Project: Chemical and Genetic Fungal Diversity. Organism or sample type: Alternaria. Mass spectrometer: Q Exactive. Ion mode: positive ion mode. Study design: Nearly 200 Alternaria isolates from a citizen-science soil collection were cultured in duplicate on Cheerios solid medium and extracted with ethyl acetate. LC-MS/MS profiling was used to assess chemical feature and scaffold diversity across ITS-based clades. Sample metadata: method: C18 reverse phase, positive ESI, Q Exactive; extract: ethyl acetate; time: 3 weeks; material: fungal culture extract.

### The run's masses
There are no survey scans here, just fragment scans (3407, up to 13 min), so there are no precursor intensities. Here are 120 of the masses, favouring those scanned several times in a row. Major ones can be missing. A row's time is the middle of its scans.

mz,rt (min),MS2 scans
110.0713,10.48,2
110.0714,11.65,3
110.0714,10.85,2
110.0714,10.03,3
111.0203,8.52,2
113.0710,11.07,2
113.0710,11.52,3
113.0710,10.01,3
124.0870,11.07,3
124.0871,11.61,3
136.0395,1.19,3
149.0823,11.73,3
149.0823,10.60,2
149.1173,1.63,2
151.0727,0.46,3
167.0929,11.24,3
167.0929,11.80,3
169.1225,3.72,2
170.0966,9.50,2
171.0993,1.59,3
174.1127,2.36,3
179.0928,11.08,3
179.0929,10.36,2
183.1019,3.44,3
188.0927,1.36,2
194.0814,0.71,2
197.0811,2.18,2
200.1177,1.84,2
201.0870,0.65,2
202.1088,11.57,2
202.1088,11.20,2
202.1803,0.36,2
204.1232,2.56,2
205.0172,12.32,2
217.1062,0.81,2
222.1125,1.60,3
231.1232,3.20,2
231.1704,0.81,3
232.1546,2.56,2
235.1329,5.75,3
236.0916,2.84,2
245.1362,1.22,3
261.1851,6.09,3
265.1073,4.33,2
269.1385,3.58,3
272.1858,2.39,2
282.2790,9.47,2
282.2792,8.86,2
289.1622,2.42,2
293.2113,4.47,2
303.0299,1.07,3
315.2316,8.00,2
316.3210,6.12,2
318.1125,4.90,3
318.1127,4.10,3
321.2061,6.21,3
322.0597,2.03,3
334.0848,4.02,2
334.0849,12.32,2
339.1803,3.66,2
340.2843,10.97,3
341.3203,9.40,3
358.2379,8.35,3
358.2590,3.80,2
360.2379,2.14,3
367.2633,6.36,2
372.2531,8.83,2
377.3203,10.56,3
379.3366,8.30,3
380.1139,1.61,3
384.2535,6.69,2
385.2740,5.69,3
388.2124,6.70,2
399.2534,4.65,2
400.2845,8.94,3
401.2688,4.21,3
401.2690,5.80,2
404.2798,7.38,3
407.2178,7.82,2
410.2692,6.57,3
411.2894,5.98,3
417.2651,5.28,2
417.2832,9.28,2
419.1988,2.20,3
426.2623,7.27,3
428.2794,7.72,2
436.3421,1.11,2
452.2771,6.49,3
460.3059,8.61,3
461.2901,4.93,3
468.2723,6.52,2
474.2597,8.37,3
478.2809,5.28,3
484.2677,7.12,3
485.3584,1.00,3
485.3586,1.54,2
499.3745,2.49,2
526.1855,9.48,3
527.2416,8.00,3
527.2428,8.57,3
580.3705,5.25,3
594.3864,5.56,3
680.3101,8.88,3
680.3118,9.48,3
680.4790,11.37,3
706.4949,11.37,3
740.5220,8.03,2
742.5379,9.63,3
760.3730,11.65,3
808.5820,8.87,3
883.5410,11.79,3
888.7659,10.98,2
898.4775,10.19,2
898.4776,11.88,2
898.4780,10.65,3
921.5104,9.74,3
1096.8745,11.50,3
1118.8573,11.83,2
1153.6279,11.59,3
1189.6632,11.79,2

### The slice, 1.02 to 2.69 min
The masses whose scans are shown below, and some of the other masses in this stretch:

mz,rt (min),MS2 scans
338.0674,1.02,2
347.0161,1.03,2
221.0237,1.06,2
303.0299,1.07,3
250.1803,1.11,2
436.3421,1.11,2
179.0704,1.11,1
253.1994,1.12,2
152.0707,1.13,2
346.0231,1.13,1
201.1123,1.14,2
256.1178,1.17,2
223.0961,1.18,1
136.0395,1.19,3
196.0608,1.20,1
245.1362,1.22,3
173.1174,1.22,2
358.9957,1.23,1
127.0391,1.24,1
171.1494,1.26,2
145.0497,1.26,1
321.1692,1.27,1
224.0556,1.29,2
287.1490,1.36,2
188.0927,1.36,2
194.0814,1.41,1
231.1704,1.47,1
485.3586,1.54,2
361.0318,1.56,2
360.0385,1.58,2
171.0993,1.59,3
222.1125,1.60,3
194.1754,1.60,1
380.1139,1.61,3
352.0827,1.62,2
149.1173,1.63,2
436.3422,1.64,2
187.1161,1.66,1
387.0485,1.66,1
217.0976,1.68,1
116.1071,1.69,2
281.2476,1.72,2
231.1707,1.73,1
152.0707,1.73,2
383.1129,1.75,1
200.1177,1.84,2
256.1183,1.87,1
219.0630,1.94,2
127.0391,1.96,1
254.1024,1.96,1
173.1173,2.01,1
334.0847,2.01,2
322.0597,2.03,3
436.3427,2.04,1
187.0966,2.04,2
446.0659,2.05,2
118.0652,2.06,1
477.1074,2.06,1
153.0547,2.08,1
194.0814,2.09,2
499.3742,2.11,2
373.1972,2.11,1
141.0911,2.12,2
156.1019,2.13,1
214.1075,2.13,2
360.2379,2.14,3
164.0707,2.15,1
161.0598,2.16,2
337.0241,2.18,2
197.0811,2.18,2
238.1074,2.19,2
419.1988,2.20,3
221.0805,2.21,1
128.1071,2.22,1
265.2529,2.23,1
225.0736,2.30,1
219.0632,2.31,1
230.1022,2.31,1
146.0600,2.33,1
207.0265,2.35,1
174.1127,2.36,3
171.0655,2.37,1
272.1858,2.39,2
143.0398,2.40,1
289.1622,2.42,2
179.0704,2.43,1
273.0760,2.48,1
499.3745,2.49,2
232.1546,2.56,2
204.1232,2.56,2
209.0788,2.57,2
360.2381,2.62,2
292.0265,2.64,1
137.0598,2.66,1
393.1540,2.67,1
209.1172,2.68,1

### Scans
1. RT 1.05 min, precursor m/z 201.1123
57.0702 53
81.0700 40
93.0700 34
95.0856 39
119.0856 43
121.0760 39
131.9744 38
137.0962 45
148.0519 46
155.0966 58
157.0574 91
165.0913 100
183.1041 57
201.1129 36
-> C10H17O4+; most likely C10H16O4 as [M+H]+. No structure assigned.

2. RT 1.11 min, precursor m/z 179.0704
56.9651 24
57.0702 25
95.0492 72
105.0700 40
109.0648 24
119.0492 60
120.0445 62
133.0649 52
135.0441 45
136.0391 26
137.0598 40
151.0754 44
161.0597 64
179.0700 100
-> C10H11O3+; most likely C10H10O3 as [M+H]+. No structure assigned. Estimated probability 0.87.
Peak formulas, by exact mass: m/z 95.0492 C6H7O+; m/z 105.0700 C8H9+; m/z 109.0648 C7H9O+; m/z 119.0492 C8H7O+; m/z 133.0649 C9H9O+; m/z 135.0441 C8H7O2+; m/z 137.0598 C8H9O2+; m/z 151.0754 C9H11O2+; m/z 161.0597 C10H9O2+; m/z 179.0700 C10H11O3+ (precursor)

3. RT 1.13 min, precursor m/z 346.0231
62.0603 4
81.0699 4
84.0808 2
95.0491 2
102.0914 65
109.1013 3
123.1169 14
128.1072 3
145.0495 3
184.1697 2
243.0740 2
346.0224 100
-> Fragments with one fitting formula: 123.1169 C9H15+, 102.0914 C5H12NO+, 81.0699 C6H9+, 62.0603 C2H8NO+.

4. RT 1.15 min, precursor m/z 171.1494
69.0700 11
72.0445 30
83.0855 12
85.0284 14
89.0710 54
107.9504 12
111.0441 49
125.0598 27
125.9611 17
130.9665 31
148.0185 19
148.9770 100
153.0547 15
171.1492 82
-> Composition C9H19N2O+; not identified further. This scan alone may not settle the call. Much of the strong signal is not assigned to this ion.

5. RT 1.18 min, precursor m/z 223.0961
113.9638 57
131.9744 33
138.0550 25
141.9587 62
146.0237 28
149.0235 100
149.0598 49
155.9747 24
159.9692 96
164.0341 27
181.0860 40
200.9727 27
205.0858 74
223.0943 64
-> Mass differences fit H2O to 205.0858, C2H2O to 181.0860.

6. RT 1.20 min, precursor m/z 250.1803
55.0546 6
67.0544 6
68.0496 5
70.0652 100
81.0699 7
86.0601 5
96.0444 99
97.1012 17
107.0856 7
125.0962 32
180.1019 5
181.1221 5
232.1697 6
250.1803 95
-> [M+H]+ of C15H23NO2; best candidate, uncertain: 1-(2,3-dihydro-1H-pyrrol-1-yl)-2-methyldec-8-ene-1,3-dione, CC=CCCCCC(=O)C(C)C(=O)N1C=CCC1. Estimated probability 0.51. Likely class: Organooxygen compounds.
Peak formulas, by exact mass: m/z 55.0546 C4H7+; m/z 67.0544 C5H7+; m/z 68.0496 C4H6N+; m/z 70.0652 C4H8N+; m/z 81.0699 C6H9+; m/z 86.0601 C4H8NO+; m/z 96.0444 C5H6NO+; m/z 97.1012 C7H13+; m/z 107.0856 C8H11+; m/z 125.0962 C8H13O+; m/z 180.1019 C10H14NO2+; m/z 181.1221 C11H17O2+; m/z 232.1697 C15H22NO+; m/z 250.1803 C15H24NO2+ (precursor)
Ranked candidates for C15H23NO2 [M+H]+: 1-(2,3-dihydro-1H-pyrrol-1-yl)-2-methyldec-8-ene-1,3-dione, CC=CCCCCC(=O)C(C)C(=O)N1C=CCC1, p=0.51; none of these, p=0.49

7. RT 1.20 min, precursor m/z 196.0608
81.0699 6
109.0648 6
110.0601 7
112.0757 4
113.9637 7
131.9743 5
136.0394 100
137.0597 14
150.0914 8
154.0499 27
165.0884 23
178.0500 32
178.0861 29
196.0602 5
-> C9H10NO4+; most likely C9H9NO4 as [M+H]+. No structure assigned. Estimated probability 0.99. Likely class: Benzene and substituted derivatives.
Peak formulas, by exact mass: m/z 81.0699 C6H9+; m/z 109.0648 C7H9O+; m/z 110.0601 C6H8NO+; m/z 112.0757 C6H10NO+; m/z 136.0394 C7H6NO2+; m/z 137.0597 C8H9O2+; m/z 154.0499 C7H8NO3+; m/z 178.0500 C9H8NO3+; m/z 196.0602 C9H10NO4+ (precursor)
Ranked candidates for C9H9NO4 [M+H]+: 4-acetamidosalicylic acid, CC(=O)Nc1ccc(C(=O)O)c(O)c1, p=0.09; N-Acetyl Mesalazine, CC(=O)Nc1ccc(O)c(C(=O)O)c1, p=0.07; 3-Acetamido-4-hydroxybenzoic acid, CC(=O)Nc1cc(C(=O)O)ccc1O, p=0.03; none of these, p=0.81

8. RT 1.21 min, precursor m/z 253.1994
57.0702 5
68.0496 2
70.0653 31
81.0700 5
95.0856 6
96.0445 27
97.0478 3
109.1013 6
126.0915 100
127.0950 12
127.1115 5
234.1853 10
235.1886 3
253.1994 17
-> Composition C15H26NO2+; not identified further. What was isolated is the M+1 isotope of that ion. Estimated probability 0.98.

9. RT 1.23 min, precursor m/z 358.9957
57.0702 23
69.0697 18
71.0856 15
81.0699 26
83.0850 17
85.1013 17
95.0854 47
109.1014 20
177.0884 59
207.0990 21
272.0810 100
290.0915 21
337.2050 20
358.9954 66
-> Fragments with one fitting formula: 109.1014 C8H13+, 95.0854 C7H11+, 85.1013 C6H13+, 83.0850 C6H11+, 81.0699 C6H9+, 71.0856 C5H11+, 69.0697 C5H9+, 57.0702 C4H9+.

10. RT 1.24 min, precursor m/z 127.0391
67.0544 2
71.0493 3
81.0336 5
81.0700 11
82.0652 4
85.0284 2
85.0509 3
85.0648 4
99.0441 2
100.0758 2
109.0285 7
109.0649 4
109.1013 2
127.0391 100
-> Composition C6H7O3+; not identified further.

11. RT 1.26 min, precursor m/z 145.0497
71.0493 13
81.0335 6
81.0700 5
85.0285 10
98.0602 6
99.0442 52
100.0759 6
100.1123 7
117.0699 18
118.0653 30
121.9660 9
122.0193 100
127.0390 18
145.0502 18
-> Composition C6H9O4+; not identified further. Much of the strong signal is not assigned to this ion.

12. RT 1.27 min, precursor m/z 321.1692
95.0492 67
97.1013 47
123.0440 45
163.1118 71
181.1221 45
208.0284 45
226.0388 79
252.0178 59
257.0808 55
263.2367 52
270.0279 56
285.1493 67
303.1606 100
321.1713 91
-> C18H25O5+; most likely C18H24O5 as [M+H]+. No structure assigned. Estimated probability 0.75.
Peak formulas, by exact mass: m/z 95.0492 C6H7O+; m/z 97.1013 C7H13+; m/z 123.0440 C7H7O2+; m/z 163.1118 C11H15O+; m/z 181.1221 C11H17O2+; m/z 285.1493 C18H21O3+; m/z 321.1713 C18H25O5+ (precursor)

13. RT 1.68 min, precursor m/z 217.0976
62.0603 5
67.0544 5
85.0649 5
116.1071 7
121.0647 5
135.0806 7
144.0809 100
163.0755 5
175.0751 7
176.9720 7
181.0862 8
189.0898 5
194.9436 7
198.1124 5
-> C12H13N2O2+; most likely C12H12N2O2 as [M+H]+. No structure assigned. Estimated probability 0.72.
Peak formulas, by exact mass: m/z 62.0603 C2H8NO+; m/z 67.0544 C5H7+; m/z 85.0649 C5H9O+; m/z 121.0647 C8H9O+; m/z 135.0806 C9H11O+; m/z 144.0809 C10H10N+; m/z 163.0755 C10H11O2+; m/z 175.0751 C11H11O2+

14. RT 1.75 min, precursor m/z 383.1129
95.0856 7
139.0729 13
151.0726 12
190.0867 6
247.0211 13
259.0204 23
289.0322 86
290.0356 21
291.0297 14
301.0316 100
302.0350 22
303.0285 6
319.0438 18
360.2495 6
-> Fragments with one fitting formula: 95.0856 C7H11+.

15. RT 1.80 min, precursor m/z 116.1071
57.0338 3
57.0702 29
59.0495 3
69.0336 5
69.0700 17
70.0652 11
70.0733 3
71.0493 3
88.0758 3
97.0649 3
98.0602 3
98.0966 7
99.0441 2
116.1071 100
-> Composition C6H14NO+; not identified further. Estimated probability 1.00.
Peak formulas, by exact mass: m/z 57.0338 C3H5O+; m/z 57.0702 C4H9+; m/z 59.0495 C3H7O+; m/z 69.0700 C5H9+; m/z 70.0652 C4H8N+; m/z 71.0493 C4H7O+; m/z 88.0758 C4H10NO+; m/z 98.0966 C6H12N+; m/z 116.1071 C6H14NO+ (precursor)

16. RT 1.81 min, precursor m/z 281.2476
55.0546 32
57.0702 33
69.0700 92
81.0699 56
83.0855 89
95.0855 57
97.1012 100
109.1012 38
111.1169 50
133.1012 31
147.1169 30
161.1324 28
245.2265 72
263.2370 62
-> C18H32O2, seen as [M+H]+: FA 18:2. Class: fatty acid.
Peak formulas, by exact mass: m/z 57.0702 C4H9+; m/z 69.0700 C5H9+; m/z 81.0699 C6H9+; m/z 83.0855 C6H11+; m/z 95.0855 C7H11+; m/z 97.1012 C7H13+; m/z 109.1012 C8H13+; m/z 111.1169 C8H15+; m/z 133.1012 C10H13+; m/z 147.1169 C11H15+; m/z 245.2265 C18H29+; m/z 263.2370 C18H31O+

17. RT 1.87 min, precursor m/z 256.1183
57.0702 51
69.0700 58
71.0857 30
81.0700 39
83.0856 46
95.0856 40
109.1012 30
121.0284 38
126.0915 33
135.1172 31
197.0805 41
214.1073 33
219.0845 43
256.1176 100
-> Composition C12H18NO5+; not identified further. Estimated probability 0.95.
Peak formulas, by exact mass: m/z 57.0702 C4H9+; m/z 69.0700 C5H9+; m/z 71.0857 C5H11+; m/z 81.0700 C6H9+; m/z 83.0856 C6H11+; m/z 95.0856 C7H11+; m/z 109.1012 C8H13+; m/z 121.0284 C7H5O2+; m/z 135.1172 C10H15+; m/z 197.0805 C10H13O4+; m/z 214.1073 C10H16NO4+; m/z 256.1176 C12H18NO5+ (precursor)

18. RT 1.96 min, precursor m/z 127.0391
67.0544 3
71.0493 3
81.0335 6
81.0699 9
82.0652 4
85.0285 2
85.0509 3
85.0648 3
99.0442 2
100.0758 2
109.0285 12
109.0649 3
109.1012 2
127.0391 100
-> Composition C6H7O3+; not identified further. Estimated probability 1.00.
Peak formulas, by exact mass: m/z 71.0493 C4H7O+; m/z 81.0335 C5H5O+; m/z 85.0285 C4H5O2+; m/z 99.0442 C5H7O2+; m/z 109.0285 C6H5O2+; m/z 127.0391 C6H7O3+ (precursor)

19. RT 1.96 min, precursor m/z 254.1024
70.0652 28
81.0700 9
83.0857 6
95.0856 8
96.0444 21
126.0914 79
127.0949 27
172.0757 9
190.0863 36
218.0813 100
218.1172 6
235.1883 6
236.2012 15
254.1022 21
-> C12H16NO5+; most likely C12H15NO5 as [M+H]+. No structure assigned. Estimated probability 0.90.
Peak formulas, by exact mass: m/z 70.0652 C4H8N+; m/z 81.0700 C6H9+; m/z 83.0857 C6H11+; m/z 95.0856 C7H11+; m/z 96.0444 C5H6NO+; m/z 126.0914 C7H12NO+; m/z 172.0757 C11H10NO+; m/z 190.0863 C11H12NO2+; m/z 218.0813 C12H12NO3+; m/z 254.1022 C12H16NO5+ (precursor)

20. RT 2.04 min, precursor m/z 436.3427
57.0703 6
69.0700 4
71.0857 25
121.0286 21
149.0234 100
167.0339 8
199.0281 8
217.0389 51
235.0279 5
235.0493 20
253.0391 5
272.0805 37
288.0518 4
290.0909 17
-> C26H46NO4+; most likely C26H42O4 as [M+NH4]+. No structure assigned. Estimated probability 0.95. Likely class: Benzene and substituted derivatives.
Peak formulas, by exact mass: m/z 57.0703 C4H9+; m/z 69.0700 C5H9+; m/z 71.0857 C5H11+; m/z 121.0286 C7H5O2+; m/z 149.0234 C8H5O3+; m/z 167.0339 C8H7O4+
Ranked candidates for C26H42O4 [M+NH4]+: Di(2,6-dimethyl-4-heptyl) phthalate, CC(C)CC(CC(C)C)OC(=O)c1ccccc1C(=O)OC(CC(C)C)CC(C)C, p=0.05; Dinonyl phthalate, CCCCCCCCCOC(=O)c1ccccc1C(=O)OCCCCCCCCC, p=0.05; none of these, p=0.90

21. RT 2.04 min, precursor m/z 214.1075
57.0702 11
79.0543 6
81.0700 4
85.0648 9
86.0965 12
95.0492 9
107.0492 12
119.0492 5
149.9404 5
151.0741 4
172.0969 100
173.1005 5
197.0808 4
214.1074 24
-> Composition C10H16NO4+; not identified further. Estimated probability 1.00.
Peak formulas, by exact mass: m/z 57.0702 C4H9+; m/z 79.0543 C6H7+; m/z 85.0648 C5H9O+; m/z 95.0492 C6H7O+; m/z 107.0492 C7H7O+; m/z 119.0492 C8H7O+; m/z 172.0969 C8H14NO3+; m/z 197.0808 C10H13O4+; m/z 214.1074 C10H16NO4+ (precursor)

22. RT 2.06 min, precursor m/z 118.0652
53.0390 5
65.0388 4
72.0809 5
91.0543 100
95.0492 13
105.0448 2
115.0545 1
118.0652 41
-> Composition C8H8N+; not identified further. Estimated probability 1.00.
Peak formulas, by exact mass: m/z 53.0390 C4H5+; m/z 65.0388 C5H5+; m/z 91.0543 C7H7+; m/z 118.0652 C8H8N+ (precursor)

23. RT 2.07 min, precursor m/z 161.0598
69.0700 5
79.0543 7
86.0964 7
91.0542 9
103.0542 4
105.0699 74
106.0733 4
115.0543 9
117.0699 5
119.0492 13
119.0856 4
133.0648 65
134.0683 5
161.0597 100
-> Composition C10H9O2+; not identified further. Estimated probability 1.00.
Peak formulas, by exact mass: m/z 79.0543 C6H7+; m/z 91.0542 C7H7+; m/z 103.0542 C8H7+; m/z 105.0699 C8H9+; m/z 115.0543 C9H7+; m/z 117.0699 C9H9+; m/z 119.0492 C8H7O+; m/z 133.0648 C9H9O+; m/z 161.0597 C10H9O2+ (precursor)

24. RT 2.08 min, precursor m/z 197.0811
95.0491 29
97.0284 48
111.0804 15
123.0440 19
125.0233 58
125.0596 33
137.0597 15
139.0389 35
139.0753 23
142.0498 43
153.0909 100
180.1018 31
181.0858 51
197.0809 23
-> Composition C10H13O4+; not identified further. Estimated probability 0.99.
Peak formulas, by exact mass: m/z 95.0491 C6H7O+; m/z 97.0284 C5H5O2+; m/z 111.0804 C7H11O+; m/z 123.0440 C7H7O2+; m/z 125.0233 C6H5O3+; m/z 125.0596 C7H9O2+; m/z 137.0597 C8H9O2+; m/z 139.0389 C7H7O3+; m/z 139.0753 C8H11O2+; m/z 153.0909 C9H13O2+; m/z 197.0809 C10H13O4+ (precursor)

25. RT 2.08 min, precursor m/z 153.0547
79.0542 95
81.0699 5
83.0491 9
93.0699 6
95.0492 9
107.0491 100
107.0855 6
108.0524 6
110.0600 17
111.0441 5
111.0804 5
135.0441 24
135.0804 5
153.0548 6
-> C8H9O3+; most likely C8H8O3 as [M+H]+. No structure assigned. Estimated probability 0.96.
Peak formulas, by exact mass: m/z 79.0542 C6H7+; m/z 81.0699 C6H9+; m/z 83.0491 C5H7O+; m/z 95.0492 C6H7O+; m/z 107.0491 C7H7O+; m/z 111.0441 C6H7O2+; m/z 135.0441 C8H7O2+; m/z 153.0548 C8H9O3+ (precursor)
Ranked candidates for C8H8O3 [M+H]+: 6,8a-dihydro-4aH-pyrano[3,2-b]pyran-2-one, O=C1C=CC2OCC=CC2O1, p=0.06; CC1OC1C=C1C=CC(=O)O1 (in silico), p=0.06; 5-[(E)-4-hydroxybut-2-enylidene]furan-2-one, O=C1C=CC(=CC=CCO)O1, p=0.03; none of these, p=0.85

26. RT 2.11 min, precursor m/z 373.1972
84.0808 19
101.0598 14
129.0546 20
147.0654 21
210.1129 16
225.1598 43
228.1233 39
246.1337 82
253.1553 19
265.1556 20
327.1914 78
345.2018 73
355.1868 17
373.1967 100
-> Composition C17H29N2O7+; not identified further. Estimated probability 0.99.
Peak formulas, by exact mass: m/z 84.0808 C5H10N+; m/z 101.0598 C5H9O2+; m/z 129.0546 C6H9O3+; m/z 147.0654 C6H11O4+; m/z 210.1129 C11H16NO3+; m/z 225.1598 C12H21N2O2+; m/z 228.1233 C11H18NO4+; m/z 246.1337 C11H20NO5+; m/z 253.1553 C13H21N2O3+; m/z 265.1556 C14H21N2O3+; m/z 327.1914 C16H27N2O5+; m/z 345.2018 C16H29N2O6+; m/z 355.1868 C17H27N2O6+; m/z 373.1967 C17H29N2O7+ (precursor)

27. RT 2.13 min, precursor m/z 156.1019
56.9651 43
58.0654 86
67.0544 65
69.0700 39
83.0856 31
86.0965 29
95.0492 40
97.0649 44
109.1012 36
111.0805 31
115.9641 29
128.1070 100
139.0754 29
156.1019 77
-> Composition C8H14NO2+; not identified further. Estimated probability 1.00.
Peak formulas, by exact mass: m/z 67.0544 C5H7+; m/z 69.0700 C5H9+; m/z 83.0856 C6H11+; m/z 95.0492 C6H7O+; m/z 97.0649 C6H9O+; m/z 111.0805 C7H11O+; m/z 139.0754 C8H11O2+; m/z 156.1019 C8H14NO2+ (precursor)

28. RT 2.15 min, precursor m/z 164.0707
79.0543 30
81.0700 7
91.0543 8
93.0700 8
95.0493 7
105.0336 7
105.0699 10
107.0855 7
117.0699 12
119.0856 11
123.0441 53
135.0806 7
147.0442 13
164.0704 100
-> Ion formula probably C9H10NO2+. Estimated probability 0.78.
Peak formulas, by exact mass: m/z 79.0543 C6H7+; m/z 81.0700 C6H9+; m/z 91.0543 C7H7+; m/z 93.0700 C7H9+; m/z 95.0493 C6H7O+; m/z 105.0336 C7H5O+; m/z 105.0699 C8H9+; m/z 123.0441 C7H7O2+; m/z 147.0442 C9H7O2+; m/z 164.0704 C9H10NO2+ (precursor)

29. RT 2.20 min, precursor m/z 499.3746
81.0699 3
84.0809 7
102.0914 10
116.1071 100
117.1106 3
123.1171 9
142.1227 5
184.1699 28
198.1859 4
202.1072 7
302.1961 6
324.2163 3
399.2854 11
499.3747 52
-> C27H51N2O6+; most likely C27H50N2O6 as [M+H]+. No structure assigned. Estimated probability 0.95.
Peak formulas, by exact mass: m/z 84.0809 C5H10N+; m/z 102.0914 C5H12NO+; m/z 116.1071 C6H14NO+; m/z 123.1171 C9H15+; m/z 142.1227 C8H16NO+; m/z 184.1699 C11H22NO+; m/z 198.1859 C12H24NO+; m/z 202.1072 C9H16NO4+; m/z 302.1961 C15H28NO5+; m/z 399.2854 C21H39N2O5+; m/z 499.3747 C27H51N2O6+ (precursor)

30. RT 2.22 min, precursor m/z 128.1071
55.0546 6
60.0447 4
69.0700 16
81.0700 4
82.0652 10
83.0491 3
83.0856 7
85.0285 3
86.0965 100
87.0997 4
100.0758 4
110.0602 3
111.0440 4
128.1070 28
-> Composition C7H14NO+; not identified further. Estimated probability 1.00.
Peak formulas, by exact mass: m/z 55.0546 C4H7+; m/z 60.0447 C2H6NO+; m/z 69.0700 C5H9+; m/z 81.0700 C6H9+; m/z 82.0652 C5H8N+; m/z 83.0856 C6H11+; m/z 86.0965 C5H12N+; m/z 128.1070 C7H14NO+ (precursor)
Ranked candidates: 3-Amino-5-methylhexanoic acid, CC(C)CC(N)CC(=O)O as [M+H-H2O]+, p=0.24; 4-butylazetidin-2-one, CCCCC1CC(=O)N1 as [M+H]+, p=0.05; 3-Amino-4-methylhexanoic acid, CCC(C)C(N)CC(=O)O as [M+H-H2O]+, p=0.04; 4-(2-methylpropyl)azetidin-2-one, CC(C)CC1CC(=O)N1 as [M+H]+, p=0.03; none of these, p=0.64

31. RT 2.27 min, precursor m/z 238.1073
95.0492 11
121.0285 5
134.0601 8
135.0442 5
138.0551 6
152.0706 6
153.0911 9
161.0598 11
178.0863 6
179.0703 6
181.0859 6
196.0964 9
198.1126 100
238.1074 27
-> Composition C12H16NO4+; not identified further. Estimated probability 0.98.
Peak formulas, by exact mass: m/z 95.0492 C6H7O+; m/z 121.0285 C7H5O2+; m/z 134.0601 C8H8NO+; m/z 135.0442 C8H7O2+; m/z 138.0551 C7H8NO2+; m/z 152.0706 C8H10NO2+; m/z 153.0911 C9H13O2+; m/z 161.0598 C10H9O2+; m/z 178.0863 C10H12NO2+; m/z 179.0703 C10H11O3+; m/z 181.0859 C10H13O3+; m/z 196.0964 C10H14NO3+; m/z 238.1074 C12H16NO4+ (precursor)

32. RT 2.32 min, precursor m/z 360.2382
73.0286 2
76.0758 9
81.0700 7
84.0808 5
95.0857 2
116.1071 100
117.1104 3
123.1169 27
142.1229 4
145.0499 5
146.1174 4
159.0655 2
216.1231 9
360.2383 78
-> C18H34NO6+; most likely C18H33NO6 as [M+H]+. No structure assigned. Estimated probability 0.95.
Peak formulas, by exact mass: m/z 76.0758 C3H10NO+; m/z 81.0700 C6H9+; m/z 84.0808 C5H10N+; m/z 116.1071 C6H14NO+; m/z 123.1169 C9H15+; m/z 142.1229 C8H16NO+; m/z 145.0499 C6H9O4+; m/z 146.1174 C7H16NO2+; m/z 216.1231 C10H18NO4+; m/z 360.2383 C18H34NO6+ (precursor)

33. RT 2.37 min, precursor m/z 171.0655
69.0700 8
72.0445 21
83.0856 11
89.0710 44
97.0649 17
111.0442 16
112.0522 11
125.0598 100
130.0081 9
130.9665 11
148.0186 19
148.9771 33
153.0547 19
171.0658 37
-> C8H11O4+; most likely C8H10O4 as [M+H]+. No structure assigned. Estimated probability 0.99.
Peak formulas, by exact mass: m/z 69.0700 C5H9+; m/z 83.0856 C6H11+; m/z 97.0649 C6H9O+; m/z 111.0442 C6H7O2+; m/z 125.0598 C7H9O2+; m/z 153.0547 C8H9O3+; m/z 171.0658 C8H11O4+ (precursor)
Ranked candidates for C8H10O4 [M+H]+: Penicillic acid, C=C(C)C(=O)C(=CC(=O)O)OC, p=0.15; 5-hydroxy-4-methoxy-5-prop-1-en-2-ylfuran-2-one, C=C(C)C1(O)OC(=O)C=C1OC, p=0.06; none of these, p=0.79

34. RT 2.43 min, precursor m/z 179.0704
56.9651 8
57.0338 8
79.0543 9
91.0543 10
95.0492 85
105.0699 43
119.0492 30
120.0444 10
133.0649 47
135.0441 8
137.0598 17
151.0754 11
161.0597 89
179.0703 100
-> Composition C10H11O3+; not identified further. Estimated probability 1.00.
Peak formulas, by exact mass: m/z 57.0338 C3H5O+; m/z 79.0543 C6H7+; m/z 91.0543 C7H7+; m/z 95.0492 C6H7O+; m/z 105.0699 C8H9+; m/z 119.0492 C8H7O+; m/z 133.0649 C9H9O+; m/z 135.0441 C8H7O2+; m/z 137.0598 C8H9O2+; m/z 151.0754 C9H11O2+; m/z 161.0597 C10H9O2+; m/z 179.0703 C10H11O3+ (precursor)

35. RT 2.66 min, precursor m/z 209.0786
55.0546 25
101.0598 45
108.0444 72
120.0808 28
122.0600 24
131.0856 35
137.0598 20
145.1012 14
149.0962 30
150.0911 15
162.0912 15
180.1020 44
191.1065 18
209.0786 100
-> Fragments with one fitting formula: 101.0598 C5H9O2+, 55.0546 C4H7+.

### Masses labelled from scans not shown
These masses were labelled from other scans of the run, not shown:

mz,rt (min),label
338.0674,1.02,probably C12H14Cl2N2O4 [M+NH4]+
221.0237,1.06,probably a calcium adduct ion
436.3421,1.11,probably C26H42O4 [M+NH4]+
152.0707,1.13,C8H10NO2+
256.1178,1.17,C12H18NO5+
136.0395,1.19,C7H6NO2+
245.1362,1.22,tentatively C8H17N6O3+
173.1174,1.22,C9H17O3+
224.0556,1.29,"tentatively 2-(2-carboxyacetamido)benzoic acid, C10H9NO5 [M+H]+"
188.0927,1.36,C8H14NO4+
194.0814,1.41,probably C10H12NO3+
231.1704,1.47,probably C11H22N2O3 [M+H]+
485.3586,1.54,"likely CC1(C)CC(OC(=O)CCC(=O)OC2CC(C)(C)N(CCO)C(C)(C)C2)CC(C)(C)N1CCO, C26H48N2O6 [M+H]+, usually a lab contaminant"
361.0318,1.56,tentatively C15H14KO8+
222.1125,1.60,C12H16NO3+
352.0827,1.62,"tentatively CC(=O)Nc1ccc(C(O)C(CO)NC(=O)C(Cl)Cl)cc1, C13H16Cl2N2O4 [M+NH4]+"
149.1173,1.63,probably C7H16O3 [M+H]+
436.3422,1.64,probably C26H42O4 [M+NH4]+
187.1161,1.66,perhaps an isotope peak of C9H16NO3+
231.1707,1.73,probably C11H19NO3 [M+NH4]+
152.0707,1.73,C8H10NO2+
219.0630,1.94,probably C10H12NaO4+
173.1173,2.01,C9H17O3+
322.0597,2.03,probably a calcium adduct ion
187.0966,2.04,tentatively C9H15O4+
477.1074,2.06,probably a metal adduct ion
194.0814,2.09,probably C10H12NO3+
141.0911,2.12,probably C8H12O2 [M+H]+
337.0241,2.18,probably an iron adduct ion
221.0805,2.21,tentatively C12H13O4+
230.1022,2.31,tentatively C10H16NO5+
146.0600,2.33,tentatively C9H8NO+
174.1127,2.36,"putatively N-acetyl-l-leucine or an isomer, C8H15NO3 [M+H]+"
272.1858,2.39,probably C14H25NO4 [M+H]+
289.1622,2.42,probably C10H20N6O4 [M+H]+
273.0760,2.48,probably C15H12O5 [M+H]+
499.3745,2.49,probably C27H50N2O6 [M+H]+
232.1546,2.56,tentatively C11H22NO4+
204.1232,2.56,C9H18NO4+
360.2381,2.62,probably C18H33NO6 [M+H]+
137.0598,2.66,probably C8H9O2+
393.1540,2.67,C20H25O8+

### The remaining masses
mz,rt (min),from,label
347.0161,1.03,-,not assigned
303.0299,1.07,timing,probably [M+H-H2O]+ of the molecule that gives 338.0674 (C12H14Cl2N2O4)
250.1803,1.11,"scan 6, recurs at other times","tentatively 1-(2,3-dihydro-1H-pyrrol-1-yl)-2-methyldec-8-ene-1,3-dione, C15H23NO2 [M+H]+ (perhaps background, or a peak's tail)"
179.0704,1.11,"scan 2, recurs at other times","probably C10H10O3 [M+H]+ (perhaps background, or a peak's tail)"
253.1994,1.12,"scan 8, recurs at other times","perhaps an isotope peak of C15H26NO2+ (perhaps background, or a peak's tail)"
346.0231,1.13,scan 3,not assigned
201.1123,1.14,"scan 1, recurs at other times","probably C10H16O4 [M+H]+ (perhaps background, or a peak's tail)"
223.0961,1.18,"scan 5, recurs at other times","not assigned (perhaps background, or a peak's tail)"
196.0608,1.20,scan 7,probably C9H9NO4 [M+H]+
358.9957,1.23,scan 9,not assigned
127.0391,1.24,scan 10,probably C6H7O3+
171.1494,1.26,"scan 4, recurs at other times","probably C9H19N2O+ (the spectrum may be mixed) (perhaps background, or a peak's tail)"
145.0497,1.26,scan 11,probably C6H9O4+ (the spectrum may be mixed)
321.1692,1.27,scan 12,probably C18H24O5 [M+H]+
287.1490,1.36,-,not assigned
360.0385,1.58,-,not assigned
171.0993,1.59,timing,probably [M+Na]+ of the molecule that gives 149.1173 (C7H16O3)
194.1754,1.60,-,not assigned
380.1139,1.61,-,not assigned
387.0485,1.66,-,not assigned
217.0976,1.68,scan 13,probably C12H12N2O2 [M+H]+
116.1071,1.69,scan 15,C6H14NO+
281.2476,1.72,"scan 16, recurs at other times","putatively FA 18:2, C18H32O2 [M+H]+ (perhaps background, or a peak's tail)"
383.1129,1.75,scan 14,not assigned
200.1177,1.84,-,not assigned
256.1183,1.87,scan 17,C12H18NO5+
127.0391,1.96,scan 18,C6H7O3+
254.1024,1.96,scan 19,probably C12H15NO5 [M+H]+
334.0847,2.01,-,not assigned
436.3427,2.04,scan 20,probably C26H42O4 [M+NH4]+
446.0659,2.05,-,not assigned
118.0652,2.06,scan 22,C8H8N+
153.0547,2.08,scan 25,probably C8H8O3 [M+H]+
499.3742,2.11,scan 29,probably C27H50N2O6 [M+H]+
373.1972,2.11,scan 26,C17H29N2O7+
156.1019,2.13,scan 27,C8H14NO2+
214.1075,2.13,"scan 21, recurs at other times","C10H16NO4+ (perhaps background, or a peak's tail)"
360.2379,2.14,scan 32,probably C18H33NO6 [M+H]+
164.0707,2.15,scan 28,tentatively C9H10NO2+
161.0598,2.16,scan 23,C10H9O2+
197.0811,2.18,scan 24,C10H13O4+
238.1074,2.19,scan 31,C12H16NO4+
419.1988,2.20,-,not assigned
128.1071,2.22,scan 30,C7H14NO+
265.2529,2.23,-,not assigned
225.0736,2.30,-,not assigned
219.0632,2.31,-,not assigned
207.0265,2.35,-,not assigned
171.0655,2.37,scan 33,probably C8H10O4 [M+H]+
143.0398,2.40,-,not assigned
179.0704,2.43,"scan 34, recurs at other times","C10H11O3+ (perhaps background, or a peak's tail)"
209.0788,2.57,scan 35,not assigned
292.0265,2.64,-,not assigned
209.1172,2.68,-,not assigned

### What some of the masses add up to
- At 1.02 min, 2 masses probably come from one molecule, C12H14Cl2N2O4: 338.0674 [M+NH4]+ and 303.0299 [M+H-H2O]+.
- At 1.63 min, 2 masses probably come from one molecule, C7H16O3: 149.1173 [M+H]+ and 171.0993 [M+Na]+.